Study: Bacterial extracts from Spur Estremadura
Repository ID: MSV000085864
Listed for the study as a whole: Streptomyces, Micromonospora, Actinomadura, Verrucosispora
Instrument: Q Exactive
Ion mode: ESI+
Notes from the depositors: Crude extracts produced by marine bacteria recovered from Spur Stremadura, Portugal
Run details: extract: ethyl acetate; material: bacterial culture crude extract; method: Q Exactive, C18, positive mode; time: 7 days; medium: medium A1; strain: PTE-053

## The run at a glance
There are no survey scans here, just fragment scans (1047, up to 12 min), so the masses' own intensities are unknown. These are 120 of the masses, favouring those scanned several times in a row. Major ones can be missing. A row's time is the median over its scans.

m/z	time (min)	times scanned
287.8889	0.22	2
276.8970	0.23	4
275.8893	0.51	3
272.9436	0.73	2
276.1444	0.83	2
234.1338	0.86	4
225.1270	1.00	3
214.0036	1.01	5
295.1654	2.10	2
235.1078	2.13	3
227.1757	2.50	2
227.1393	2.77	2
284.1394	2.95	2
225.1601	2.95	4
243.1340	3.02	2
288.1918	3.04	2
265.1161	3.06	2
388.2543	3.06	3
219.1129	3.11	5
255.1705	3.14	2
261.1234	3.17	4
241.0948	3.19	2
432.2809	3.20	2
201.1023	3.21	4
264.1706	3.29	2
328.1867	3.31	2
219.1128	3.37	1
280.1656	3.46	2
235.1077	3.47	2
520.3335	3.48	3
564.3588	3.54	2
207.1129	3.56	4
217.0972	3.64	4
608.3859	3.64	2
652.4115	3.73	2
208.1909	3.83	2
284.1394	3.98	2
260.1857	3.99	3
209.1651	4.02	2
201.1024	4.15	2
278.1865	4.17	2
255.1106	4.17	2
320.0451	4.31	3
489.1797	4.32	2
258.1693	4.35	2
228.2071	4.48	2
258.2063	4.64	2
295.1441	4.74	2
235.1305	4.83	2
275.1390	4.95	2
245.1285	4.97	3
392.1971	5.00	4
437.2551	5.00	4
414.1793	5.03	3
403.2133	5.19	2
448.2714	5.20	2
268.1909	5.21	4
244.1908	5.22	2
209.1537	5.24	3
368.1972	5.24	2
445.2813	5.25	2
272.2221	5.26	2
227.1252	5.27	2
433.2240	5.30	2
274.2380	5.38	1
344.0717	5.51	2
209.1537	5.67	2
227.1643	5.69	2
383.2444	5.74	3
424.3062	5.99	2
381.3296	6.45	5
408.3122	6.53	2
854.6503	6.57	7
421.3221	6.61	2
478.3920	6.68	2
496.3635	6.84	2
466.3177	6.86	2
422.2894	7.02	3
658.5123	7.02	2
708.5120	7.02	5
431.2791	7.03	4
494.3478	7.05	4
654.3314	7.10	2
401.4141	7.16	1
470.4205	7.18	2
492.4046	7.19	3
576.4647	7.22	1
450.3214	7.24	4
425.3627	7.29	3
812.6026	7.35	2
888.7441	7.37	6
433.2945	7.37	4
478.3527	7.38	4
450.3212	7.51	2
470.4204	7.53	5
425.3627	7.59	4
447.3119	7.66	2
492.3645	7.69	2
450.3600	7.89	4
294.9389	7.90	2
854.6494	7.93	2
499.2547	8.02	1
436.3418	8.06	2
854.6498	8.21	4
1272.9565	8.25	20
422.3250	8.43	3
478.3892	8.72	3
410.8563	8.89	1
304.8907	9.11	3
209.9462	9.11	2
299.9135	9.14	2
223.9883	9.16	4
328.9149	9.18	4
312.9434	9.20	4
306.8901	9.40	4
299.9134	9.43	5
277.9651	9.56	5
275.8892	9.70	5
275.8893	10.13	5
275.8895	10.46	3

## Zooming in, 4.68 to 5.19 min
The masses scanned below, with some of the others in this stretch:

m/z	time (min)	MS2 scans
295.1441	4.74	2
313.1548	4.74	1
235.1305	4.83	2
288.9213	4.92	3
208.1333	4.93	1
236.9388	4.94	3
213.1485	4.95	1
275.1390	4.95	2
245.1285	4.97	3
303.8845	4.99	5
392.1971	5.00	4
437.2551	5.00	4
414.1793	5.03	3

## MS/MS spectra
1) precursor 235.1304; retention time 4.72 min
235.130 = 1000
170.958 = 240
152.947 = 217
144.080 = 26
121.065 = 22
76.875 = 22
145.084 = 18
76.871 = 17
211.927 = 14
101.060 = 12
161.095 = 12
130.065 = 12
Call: Composition C12H20NaO3+; not identified further. Another ion of the same compound would help confirm this.

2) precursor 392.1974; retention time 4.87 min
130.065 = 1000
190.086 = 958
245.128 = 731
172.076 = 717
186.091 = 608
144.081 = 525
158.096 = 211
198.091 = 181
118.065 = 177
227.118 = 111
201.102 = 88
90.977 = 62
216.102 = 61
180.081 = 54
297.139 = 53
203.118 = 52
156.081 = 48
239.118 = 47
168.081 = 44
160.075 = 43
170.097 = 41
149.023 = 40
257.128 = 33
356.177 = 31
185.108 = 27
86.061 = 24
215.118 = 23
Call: Ion C23H26N3O3+, likely [M+H]+ of C23H25N3O3; structure open. Estimated probability 1.00.
Ranked candidates for C23H25N3O3 [M+H]+:
- 0.50 Colletotryptin D, CC(=O)NCCc1c(C(c2c[nH]c3ccccc23)C(O)CO)[nH]c2ccccc12
- 0.50 none of these
Peak assignments:
- 118.065 C8H8N+
- 130.065 C9H8N+
- 144.081 C10H10N+
- 156.081 C11H10N+
- 158.096 C11H12N+
- 160.075 C10H10NO+
- 168.081 C12H10N+
- 170.097 C12H12N+
- 172.076 C11H10NO+
- 180.081 C13H10N+
- 186.091 C12H12NO+
- 190.086 C11H12NO2+
- 198.091 C13H12NO+
- 201.102 C12H13N2O+
- 203.118 C12H15N2O+
- 216.102 C13H14NO2+
- 227.118 C14H15N2O+
- 239.118 C15H15N2O+
- 245.128 C14H17N2O2+
- 297.139 C21H17N2+

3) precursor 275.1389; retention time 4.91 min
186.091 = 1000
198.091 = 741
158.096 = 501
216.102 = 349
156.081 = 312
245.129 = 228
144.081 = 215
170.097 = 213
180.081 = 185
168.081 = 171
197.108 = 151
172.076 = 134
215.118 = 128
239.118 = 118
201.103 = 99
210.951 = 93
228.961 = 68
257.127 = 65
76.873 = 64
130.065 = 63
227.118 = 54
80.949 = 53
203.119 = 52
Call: Ion C15H19N2O3+, likely [M+H]+ of C15H18N2O3; structure open. Estimated probability 0.74.
Peak assignments:
- 130.065 C9H8N+
- 144.081 C10H10N+
- 156.081 C11H10N+
- 158.096 C11H12N+
- 168.081 C12H10N+
- 170.097 C12H12N+
- 172.076 C11H10NO+
- 180.081 C13H10N+
- 186.091 C12H12NO+ loss of C3H7NO2
- 197.108 C13H13N2+ loss of C2H6O3
- 198.091 C13H12NO+ loss of C2H7NO2
- 201.103 C12H13N2O+ loss of C3H6O2
- 203.119 C12H15N2O+ loss of C3H4O2
- 215.118 C13H15N2O+ loss of C2H4O2
- 216.102 C13H14NO2+ loss of C2H5NO
- 227.118 C14H15N2O+ loss of CH4O2
- 239.118 C15H15N2O+ loss of 2 H2O
- 245.129 C14H17N2O2+ loss of CH2O

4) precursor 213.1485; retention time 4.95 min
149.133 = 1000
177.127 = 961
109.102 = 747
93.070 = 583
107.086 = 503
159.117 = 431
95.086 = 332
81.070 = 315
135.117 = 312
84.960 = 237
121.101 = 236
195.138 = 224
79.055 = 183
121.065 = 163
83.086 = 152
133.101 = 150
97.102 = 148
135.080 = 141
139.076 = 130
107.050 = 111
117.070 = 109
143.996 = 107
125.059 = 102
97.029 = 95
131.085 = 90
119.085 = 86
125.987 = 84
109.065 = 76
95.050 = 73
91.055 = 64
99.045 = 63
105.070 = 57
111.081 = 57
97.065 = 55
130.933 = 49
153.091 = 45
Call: Composition C12H21O3+; not identified further. Estimated probability 1.00.
Peak assignments:
- 79.055 C6H7+
- 81.070 C6H9+
- 83.086 C6H11+
- 91.055 C7H7+
- 93.070 C7H9+
- 95.050 C6H7O+
- 95.086 C7H11+
- 97.029 C5H5O2+
- 97.065 C6H9O+
- 97.102 C7H13+
- 99.045 C5H7O2+
- 105.070 C8H9+
- 107.050 C7H7O+
- 107.086 C8H11+
- 109.065 C7H9O+
- 109.102 C8H13+
- 111.081 C7H11O+
- 117.070 C9H9+
- 119.085 C9H11+
- 121.101 C9H13+ loss of C3H8O3
- 125.059 C7H9O2+ loss of C5H12O
- 131.085 C10H11+
- 133.101 C10H13+
- 135.080 C9H11O+
- 135.117 C10H15+ loss of C2H6O3
- 139.076 C8H11O2+ loss of C4H10O
- 149.133 C11H17+ loss of CH2O2 + H2O
- 153.091 C9H13O2+ loss of C3H8O
- 159.117 C12H15+ loss of 3 H2O
- 177.127 C12H17O+ loss of 2 H2O
- 195.138 C12H19O2+ loss of H2O

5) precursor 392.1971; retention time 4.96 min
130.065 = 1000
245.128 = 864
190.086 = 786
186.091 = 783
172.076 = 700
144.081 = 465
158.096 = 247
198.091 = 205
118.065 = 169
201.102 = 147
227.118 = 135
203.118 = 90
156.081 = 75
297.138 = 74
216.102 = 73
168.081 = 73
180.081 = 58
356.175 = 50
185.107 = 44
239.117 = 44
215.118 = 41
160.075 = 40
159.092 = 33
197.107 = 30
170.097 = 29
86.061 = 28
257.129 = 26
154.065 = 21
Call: Ion C23H26N3O3+, likely [M+H]+ of C23H25N3O3; structure open. Estimated probability 1.00.
Ranked candidates for C23H25N3O3 [M+H]+:
- 0.50 Colletotryptin D, CC(=O)NCCc1c(C(c2c[nH]c3ccccc23)C(O)CO)[nH]c2ccccc12
- 0.50 none of these
Peak assignments:
- 118.065 C8H8N+
- 130.065 C9H8N+
- 144.081 C10H10N+
- 156.081 C11H10N+
- 158.096 C11H12N+
- 168.081 C12H10N+
- 172.076 C11H10NO+
- 180.081 C13H10N+
- 185.107 C12H13N2+
- 186.091 C12H12NO+
- 190.086 C11H12NO2+
- 198.091 C13H12NO+
- 201.102 C12H13N2O+
- 203.118 C12H15N2O+
- 215.118 C13H15N2O+
- 216.102 C13H14NO2+
- 227.118 C14H15N2O+
- 239.117 C15H15N2O+
- 245.128 C14H17N2O2+
- 297.138 C21H17N2+
- 356.175 C23H22N3O+ loss of 2 H2O

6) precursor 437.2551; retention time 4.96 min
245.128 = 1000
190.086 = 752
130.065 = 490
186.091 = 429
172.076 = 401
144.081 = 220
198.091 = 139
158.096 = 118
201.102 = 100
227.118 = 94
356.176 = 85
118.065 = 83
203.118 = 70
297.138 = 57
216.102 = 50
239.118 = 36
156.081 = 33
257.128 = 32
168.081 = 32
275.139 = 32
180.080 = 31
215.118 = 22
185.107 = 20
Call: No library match. Formula candidates: C25H33N4O3+, score 0.49. Small ions: 158.096 C11H12N+, 144.081 C10H10N+, 130.065 C9H8N+, 118.065 C8H8N+.

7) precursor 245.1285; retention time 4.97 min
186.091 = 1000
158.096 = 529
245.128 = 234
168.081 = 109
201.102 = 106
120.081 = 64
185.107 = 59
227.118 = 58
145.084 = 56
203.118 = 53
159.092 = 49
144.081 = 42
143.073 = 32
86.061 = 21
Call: Composition C14H17N2O2+; not identified further. Estimated probability 1.00.
Peak assignments:
- 120.081 C8H10N+
- 144.081 C10H10N+
- 158.096 C11H12N+ loss of C3H5NO2
- 159.092 C10H11N2+ loss of C4H6O2
- 168.081 C12H10N+ loss of C2H7NO2
- 185.107 C12H13N2+ loss of C2H4O2
- 186.091 C12H12NO+ loss of C2H5NO
- 201.102 C12H13N2O+ loss of C2H4O
- 203.118 C12H15N2O+ loss of C2H2O
- 227.118 C14H15N2O+ loss of H2O
- 245.128 precursor

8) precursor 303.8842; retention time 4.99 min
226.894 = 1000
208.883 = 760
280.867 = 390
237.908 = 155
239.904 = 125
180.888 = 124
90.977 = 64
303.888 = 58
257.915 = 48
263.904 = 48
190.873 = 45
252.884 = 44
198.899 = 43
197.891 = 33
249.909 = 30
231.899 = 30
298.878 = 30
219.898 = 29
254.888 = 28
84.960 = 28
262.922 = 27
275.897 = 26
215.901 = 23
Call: Likely inorganic or metal-containing ion. Estimated probability 0.80.

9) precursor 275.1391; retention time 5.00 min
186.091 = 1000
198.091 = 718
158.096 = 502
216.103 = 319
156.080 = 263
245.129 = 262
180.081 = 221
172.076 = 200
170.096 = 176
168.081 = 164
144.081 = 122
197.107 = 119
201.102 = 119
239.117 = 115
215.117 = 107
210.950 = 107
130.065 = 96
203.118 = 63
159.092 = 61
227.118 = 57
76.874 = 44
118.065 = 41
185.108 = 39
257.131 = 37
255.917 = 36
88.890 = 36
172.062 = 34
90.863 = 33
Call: Ion C15H19N2O3+, likely [M+H]+ of C15H18N2O3; structure open. Estimated probability 0.74.
Peak assignments:
- 118.065 C8H8N+
- 130.065 C9H8N+
- 144.081 C10H10N+
- 156.080 C11H10N+
- 158.096 C11H12N+
- 159.092 C10H11N2+
- 168.081 C12H10N+
- 170.096 C12H12N+
- 172.076 C11H10NO+
- 180.081 C13H10N+
- 186.091 C12H12NO+ loss of C3H7NO2
- 197.107 C13H13N2+ loss of C2H6O3
- 198.091 C13H12NO+ loss of C2H7NO2
- 201.102 C12H13N2O+ loss of C3H6O2
- 203.118 C12H15N2O+ loss of C3H4O2
- 215.117 C13H15N2O+ loss of C2H4O2
- 216.103 C13H14NO2+ loss of C2H5NO
- 227.118 C14H15N2O+ loss of CH4O2
- 239.117 C15H15N2O+ loss of 2 H2O
- 245.129 C14H17N2O2+ loss of CH2O

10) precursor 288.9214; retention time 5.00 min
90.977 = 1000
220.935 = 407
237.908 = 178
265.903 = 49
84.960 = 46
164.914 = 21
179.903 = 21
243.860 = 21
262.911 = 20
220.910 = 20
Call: Likely inorganic or metal-containing ion. Estimated probability 0.80.

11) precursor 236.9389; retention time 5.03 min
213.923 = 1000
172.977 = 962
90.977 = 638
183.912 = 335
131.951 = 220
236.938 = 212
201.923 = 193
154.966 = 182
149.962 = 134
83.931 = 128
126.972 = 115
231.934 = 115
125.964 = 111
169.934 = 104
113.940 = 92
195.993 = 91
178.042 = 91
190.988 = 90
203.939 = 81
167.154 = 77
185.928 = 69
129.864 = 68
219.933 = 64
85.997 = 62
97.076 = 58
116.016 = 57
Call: Likely inorganic or metal-containing ion. Estimated probability 0.80.

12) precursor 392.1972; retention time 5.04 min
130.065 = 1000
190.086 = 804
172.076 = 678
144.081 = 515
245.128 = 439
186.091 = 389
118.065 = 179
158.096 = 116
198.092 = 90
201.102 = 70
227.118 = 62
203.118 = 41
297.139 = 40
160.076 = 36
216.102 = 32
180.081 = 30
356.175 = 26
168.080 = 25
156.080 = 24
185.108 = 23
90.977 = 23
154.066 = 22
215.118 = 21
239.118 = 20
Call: Ion C23H26N3O3+, likely [M+H]+ of C23H25N3O3; structure open. Estimated probability 1.00.
Ranked candidates for C23H25N3O3 [M+H]+:
- 0.50 Colletotryptin D, CC(=O)NCCc1c(C(c2c[nH]c3ccccc23)C(O)CO)[nH]c2ccccc12
- 0.50 none of these
Peak assignments:
- 118.065 C8H8N+
- 130.065 C9H8N+
- 144.081 C10H10N+
- 158.096 C11H12N+
- 172.076 C11H10NO+
- 186.091 C12H12NO+
- 190.086 C11H12NO2+
- 198.092 C13H12NO+
- 201.102 C12H13N2O+
- 203.118 C12H15N2O+
- 227.118 C14H15N2O+
- 245.128 C14H17N2O2+

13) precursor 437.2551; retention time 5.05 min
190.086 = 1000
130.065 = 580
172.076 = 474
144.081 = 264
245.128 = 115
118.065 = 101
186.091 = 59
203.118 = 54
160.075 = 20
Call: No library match. Formula candidates: C25H33N4O3+, score 0.66. If right, neutral C25H32N4O3, [M+H]+. Assuming C25H33N4O3+: fragments: 245.128 C14H17N2O2+, 203.118 C12H15N2O+, 190.086 C11H12NO2+, 186.091 C12H12NO+, 172.076 C11H10NO+, 144.081 C10H10N+, 130.065 C9H8N+, 118.065 C8H8N+.

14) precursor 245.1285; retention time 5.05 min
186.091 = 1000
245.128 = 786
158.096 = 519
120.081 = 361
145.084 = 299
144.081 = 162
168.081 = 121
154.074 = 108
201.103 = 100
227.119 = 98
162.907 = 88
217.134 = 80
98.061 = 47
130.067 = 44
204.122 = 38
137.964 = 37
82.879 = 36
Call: Composition C14H17N2O2+; not identified further. Estimated probability 1.00.
Peak assignments:
- 98.061 C5H8NO+
- 120.081 C8H10N+
- 144.081 C10H10N+
- 154.074 C7H10N2O2+•
- 158.096 C11H12N+ loss of C3H5NO2
- 168.081 C12H10N+ loss of C2H7NO2
- 186.091 C12H12NO+ loss of C2H5NO
- 201.103 C12H13N2O+ loss of C2H4O
- 217.134 C13H17N2O+ loss of CO
- 227.119 C14H15N2O+ loss of H2O
- 245.128 precursor

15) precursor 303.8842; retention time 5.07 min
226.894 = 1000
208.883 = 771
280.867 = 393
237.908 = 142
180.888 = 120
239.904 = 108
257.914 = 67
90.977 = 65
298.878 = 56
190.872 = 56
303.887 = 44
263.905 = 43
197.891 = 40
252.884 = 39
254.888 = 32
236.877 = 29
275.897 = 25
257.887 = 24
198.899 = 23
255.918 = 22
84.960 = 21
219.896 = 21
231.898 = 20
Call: Likely inorganic or metal-containing ion. Estimated probability 0.80.

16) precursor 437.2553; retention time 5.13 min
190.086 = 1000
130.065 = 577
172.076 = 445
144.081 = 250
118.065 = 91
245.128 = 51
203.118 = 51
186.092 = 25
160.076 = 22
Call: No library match. Formula candidates: C25H33N4O3+, score 0.55. If right, neutral C25H32N4O3, [M+H]+. Assuming C25H33N4O3+: assigned ions: 245.128 C14H17N2O2+, 203.118 C12H15N2O+, 190.086 C11H12NO2+, 172.076 C11H10NO+, 144.081 C10H10N+, 130.065 C9H8N+, 118.065 C8H8N+.

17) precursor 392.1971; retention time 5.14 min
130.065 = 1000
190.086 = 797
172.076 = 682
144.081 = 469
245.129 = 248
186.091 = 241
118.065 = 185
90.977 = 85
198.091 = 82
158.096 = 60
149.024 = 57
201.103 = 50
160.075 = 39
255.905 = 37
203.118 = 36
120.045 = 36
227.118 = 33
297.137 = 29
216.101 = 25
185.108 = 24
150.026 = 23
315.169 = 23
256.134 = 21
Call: Ion C23H26N3O3+, likely [M+H]+ of C23H25N3O3; structure open. Estimated probability 1.00.
Ranked candidates for C23H25N3O3 [M+H]+:
- 0.50 Colletotryptin D, CC(=O)NCCc1c(C(c2c[nH]c3ccccc23)C(O)CO)[nH]c2ccccc12
- 0.50 none of these
Peak assignments:
- 118.065 C8H8N+
- 130.065 C9H8N+
- 144.081 C10H10N+
- 149.024 C8H5O3+
- 158.096 C11H12N+
- 172.076 C11H10NO+
- 186.091 C12H12NO+
- 190.086 C11H12NO2+
- 198.091 C13H12NO+
- 201.103 C12H13N2O+
- 245.129 C14H17N2O2+

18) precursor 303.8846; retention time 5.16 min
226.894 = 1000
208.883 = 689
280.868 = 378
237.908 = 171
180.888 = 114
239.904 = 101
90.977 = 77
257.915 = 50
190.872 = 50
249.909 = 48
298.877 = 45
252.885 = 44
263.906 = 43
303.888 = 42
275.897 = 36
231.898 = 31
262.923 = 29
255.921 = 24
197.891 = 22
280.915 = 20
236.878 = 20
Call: Likely inorganic or metal-containing ion. Estimated probability 0.80.

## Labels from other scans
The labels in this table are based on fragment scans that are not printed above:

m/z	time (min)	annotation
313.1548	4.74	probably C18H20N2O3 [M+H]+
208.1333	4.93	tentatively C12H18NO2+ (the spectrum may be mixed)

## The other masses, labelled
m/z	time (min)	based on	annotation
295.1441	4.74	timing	probably [M+H-H2O]+ of the molecule that gives 313.1548 (C18H20N2O3)
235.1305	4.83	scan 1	probably C12H20NaO3+
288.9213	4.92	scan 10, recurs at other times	probably an inorganic or metal-containing ion (perhaps background, or a peak's tail)
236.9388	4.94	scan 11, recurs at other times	probably an inorganic or metal-containing ion (perhaps background, or a peak's tail)
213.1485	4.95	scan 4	C12H21O3+
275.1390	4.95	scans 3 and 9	probably C15H18N2O3 [M+H]+
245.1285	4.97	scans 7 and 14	C14H17N2O2+
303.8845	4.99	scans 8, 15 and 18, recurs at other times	probably an inorganic or metal-containing ion (perhaps background, or a peak's tail)
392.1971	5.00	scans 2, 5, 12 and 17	probably C23H25N3O3 [M+H]+
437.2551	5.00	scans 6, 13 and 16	unassigned
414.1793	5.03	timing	probably [M+Na]+ of the molecule that gives 392.1971 (C23H25N3O3)

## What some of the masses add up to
- At 4.74 min, 2 masses probably come from one molecule, C18H20N2O3: 313.1548 [M+H]+ and 295.1441 [M+H-H2O]+.
- At 5.00 min, 2 masses probably come from one molecule, C23H25N3O3: 392.1971 [M+H]+ and 414.1793 [M+Na]+.